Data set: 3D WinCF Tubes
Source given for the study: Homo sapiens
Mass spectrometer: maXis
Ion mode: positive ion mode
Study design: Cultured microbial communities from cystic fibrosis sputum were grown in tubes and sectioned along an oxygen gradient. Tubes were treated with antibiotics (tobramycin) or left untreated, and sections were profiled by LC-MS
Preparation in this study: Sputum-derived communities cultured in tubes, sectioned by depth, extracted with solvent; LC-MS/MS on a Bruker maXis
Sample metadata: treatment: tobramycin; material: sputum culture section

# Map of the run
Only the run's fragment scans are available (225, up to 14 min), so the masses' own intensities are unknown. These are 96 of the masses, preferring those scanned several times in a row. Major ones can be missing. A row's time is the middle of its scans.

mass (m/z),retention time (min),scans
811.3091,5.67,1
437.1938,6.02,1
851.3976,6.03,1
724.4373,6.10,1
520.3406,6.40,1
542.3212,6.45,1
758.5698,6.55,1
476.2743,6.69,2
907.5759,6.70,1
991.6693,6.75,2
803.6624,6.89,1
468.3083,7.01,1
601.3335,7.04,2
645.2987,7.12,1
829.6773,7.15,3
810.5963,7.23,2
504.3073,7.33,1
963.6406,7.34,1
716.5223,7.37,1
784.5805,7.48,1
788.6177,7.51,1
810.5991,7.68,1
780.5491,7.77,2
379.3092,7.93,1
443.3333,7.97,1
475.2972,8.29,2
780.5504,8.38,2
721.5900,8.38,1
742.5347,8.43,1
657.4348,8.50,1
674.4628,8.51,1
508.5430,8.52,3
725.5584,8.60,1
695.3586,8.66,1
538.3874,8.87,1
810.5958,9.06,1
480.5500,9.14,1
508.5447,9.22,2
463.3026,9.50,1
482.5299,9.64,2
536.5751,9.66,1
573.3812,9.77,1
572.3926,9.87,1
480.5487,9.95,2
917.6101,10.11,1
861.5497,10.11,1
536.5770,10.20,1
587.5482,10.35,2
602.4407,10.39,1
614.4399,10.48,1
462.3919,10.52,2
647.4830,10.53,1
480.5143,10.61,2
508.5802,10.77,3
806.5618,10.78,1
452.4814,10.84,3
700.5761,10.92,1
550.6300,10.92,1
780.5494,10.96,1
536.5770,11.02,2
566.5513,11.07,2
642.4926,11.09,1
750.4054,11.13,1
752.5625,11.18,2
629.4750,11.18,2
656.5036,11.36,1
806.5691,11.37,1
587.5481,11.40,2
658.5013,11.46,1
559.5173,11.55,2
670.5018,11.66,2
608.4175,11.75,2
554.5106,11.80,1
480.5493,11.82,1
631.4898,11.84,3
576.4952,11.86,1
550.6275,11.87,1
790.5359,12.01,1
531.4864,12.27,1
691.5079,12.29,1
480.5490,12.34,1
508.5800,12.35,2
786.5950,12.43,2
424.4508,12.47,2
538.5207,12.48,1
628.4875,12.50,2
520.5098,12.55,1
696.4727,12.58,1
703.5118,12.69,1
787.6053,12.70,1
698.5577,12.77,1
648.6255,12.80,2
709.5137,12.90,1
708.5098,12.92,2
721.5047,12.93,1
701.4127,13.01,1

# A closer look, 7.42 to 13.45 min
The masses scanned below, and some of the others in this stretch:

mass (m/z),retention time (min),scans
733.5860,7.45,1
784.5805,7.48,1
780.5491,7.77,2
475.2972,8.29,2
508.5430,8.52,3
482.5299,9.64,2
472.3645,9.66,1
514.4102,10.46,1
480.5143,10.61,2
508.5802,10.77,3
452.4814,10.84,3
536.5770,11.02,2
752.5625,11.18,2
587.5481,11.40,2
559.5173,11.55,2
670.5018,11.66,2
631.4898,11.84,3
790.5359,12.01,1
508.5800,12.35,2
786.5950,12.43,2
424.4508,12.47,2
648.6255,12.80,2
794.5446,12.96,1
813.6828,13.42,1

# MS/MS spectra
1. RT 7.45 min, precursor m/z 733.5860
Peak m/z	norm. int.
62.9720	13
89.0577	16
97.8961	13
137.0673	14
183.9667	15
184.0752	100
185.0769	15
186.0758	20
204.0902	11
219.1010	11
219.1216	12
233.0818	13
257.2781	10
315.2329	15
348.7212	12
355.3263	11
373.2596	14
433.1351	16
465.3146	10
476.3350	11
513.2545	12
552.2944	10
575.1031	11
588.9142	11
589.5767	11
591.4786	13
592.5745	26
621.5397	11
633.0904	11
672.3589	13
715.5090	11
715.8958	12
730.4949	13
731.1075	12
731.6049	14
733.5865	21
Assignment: Best ion formula, uncertain: C40H82N2O7P+. A better scan would help confirm this.

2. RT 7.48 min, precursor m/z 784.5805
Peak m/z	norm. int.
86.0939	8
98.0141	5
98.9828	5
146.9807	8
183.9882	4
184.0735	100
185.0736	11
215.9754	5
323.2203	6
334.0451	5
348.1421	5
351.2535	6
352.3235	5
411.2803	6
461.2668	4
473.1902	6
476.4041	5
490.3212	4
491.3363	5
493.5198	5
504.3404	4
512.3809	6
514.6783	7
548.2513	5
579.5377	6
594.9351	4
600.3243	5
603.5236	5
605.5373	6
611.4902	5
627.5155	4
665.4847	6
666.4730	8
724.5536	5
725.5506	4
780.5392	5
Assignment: C44H83NO8P+; most likely C44H82NO8P as [M+H]+. No structure assigned. Class: Glycerophospholipids.
Assigned peaks: m/z 98.9828 H4O4P+; m/z 323.2203 C19H31O4+; m/z 351.2535 C21H35O4+; m/z 461.2668 C23H42O7P+; m/z 504.3404 C26H51NO6P+; m/z 665.4847 C39H70O6P+ (loss of C5H13NO2); m/z 725.5506 C42H78O7P+ (loss of C2H5NO)

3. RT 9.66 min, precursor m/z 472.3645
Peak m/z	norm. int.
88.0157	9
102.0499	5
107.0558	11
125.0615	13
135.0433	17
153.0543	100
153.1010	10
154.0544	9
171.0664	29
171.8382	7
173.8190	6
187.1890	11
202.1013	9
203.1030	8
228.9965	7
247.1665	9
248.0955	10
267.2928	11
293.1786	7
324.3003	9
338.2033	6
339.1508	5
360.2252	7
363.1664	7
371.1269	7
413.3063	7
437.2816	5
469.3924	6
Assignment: Best ion formula, uncertain: C26H50NO6+. A better scan would help confirm this.
Assigned peaks: m/z 135.0433 C8H7O2+; m/z 153.0543 C8H9O3+; m/z 247.1665 C16H23O2+

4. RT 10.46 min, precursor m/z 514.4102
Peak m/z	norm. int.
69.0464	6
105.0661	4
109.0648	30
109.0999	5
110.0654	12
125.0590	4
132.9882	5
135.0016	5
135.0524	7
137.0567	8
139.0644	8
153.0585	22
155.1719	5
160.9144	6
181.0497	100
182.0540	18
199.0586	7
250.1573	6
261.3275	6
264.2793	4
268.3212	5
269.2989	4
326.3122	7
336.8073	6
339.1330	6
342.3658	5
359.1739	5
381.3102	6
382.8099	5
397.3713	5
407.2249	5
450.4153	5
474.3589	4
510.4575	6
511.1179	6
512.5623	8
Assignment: Best ion formula, uncertain: C29H56NO6+.
Assigned peaks: m/z 109.0648 C7H9O+; m/z 109.0999 C8H13+; m/z 125.0590 C7H9O2+; m/z 181.0497 C9H9O4+; m/z 199.0586 C9H11O5+; m/z 250.1573 C18H20N+

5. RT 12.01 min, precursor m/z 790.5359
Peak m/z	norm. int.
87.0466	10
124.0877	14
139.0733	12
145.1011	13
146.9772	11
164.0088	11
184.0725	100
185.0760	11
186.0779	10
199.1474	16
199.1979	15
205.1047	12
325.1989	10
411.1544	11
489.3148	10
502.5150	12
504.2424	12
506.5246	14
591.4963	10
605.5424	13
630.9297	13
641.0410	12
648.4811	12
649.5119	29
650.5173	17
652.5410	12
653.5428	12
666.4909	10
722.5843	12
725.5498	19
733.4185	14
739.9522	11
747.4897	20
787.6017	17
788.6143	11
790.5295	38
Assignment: Best ion formula, uncertain: C45H77NO8P+. Class: Glycerophospholipids.
Assigned peaks: m/z 145.1011 C11H13+; m/z 164.0088 C4H7NO4P+; m/z 199.1474 C15H19+; m/z 205.1047 C9H17O5+; m/z 325.1989 C18H29O5+; m/z 489.3148 C29H46O4P+; m/z 506.5246 C34H68NO+; m/z 591.4963 C37H67O5+ (loss of C8H10NO3P); m/z 747.4897 C43H72O8P+ (loss of C2H5N); m/z 790.5295 C45H77NO8P+ precursor

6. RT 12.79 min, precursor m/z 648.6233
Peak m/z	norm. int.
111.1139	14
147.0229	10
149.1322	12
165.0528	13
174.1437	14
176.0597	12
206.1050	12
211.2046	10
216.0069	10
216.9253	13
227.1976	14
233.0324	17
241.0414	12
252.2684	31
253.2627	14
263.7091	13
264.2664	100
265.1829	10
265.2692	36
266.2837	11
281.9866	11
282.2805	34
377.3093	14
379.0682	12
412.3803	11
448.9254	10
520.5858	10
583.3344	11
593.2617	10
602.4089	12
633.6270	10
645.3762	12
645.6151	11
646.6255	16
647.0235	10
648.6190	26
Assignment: The ion is C42H82NO3+. A better scan would help confirm this. Much of the strong signal is not assigned to this ion.

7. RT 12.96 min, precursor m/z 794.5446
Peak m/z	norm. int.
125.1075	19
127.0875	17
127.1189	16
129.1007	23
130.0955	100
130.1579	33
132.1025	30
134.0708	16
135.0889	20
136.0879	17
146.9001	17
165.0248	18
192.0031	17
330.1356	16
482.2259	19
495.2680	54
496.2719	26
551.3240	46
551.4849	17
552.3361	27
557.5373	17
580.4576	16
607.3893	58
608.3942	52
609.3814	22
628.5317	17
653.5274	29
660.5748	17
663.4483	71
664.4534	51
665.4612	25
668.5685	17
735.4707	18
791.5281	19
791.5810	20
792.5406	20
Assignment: Precursor loses C3H9N to 735.4707, C2H8NO4P to 653.5274. Low-mass fragments fit 132.1025 C6H14NO2+, 130.1579 C8H20N+, 127.0875 C6H11N2O+, 125.1075 C7H13N2+. Formula: undetermined. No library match.

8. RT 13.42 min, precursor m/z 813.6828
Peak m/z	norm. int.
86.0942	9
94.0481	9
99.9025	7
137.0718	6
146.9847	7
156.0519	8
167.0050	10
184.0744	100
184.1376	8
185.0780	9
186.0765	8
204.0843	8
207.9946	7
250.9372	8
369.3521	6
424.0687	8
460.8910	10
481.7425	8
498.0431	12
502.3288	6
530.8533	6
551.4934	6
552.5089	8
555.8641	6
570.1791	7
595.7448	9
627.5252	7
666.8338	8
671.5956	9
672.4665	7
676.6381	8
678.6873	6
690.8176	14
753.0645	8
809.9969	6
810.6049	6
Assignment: C47H94N2O6P+; most likely C47H93N2O6P as [M+H]+. No structure assigned. Class: Sphingolipids.
Assigned peaks: m/z 146.9847 C4H4O4P+; m/z 369.3521 C27H45+; m/z 502.3288 C26H49NO6P+; m/z 676.6381 C40H87NO4P+ (loss of C7H7NO2)

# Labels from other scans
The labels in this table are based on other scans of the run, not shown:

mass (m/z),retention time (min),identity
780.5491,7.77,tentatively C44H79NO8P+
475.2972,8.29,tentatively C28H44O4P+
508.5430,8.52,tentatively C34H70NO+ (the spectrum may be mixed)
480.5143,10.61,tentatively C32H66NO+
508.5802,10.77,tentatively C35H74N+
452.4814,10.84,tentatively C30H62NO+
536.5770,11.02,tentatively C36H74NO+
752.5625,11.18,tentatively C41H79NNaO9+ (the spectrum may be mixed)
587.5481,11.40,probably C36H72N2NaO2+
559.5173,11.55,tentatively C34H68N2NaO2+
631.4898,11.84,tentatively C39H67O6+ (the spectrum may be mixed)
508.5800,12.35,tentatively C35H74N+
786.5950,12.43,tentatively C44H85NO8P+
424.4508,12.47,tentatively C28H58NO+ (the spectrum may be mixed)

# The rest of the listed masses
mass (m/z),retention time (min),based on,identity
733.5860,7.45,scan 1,tentatively C40H82N2O7P+
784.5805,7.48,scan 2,probably C44H82NO8P [M+H]+
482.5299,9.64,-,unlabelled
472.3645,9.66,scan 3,tentatively C26H50NO6+
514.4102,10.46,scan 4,tentatively C29H56NO6+
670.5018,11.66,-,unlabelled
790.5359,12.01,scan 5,tentatively C45H77NO8P+
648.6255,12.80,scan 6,probably C42H82NO3+ (the spectrum may be mixed)
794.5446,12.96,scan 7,unlabelled
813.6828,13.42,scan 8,probably C47H93N2O6P [M+H]+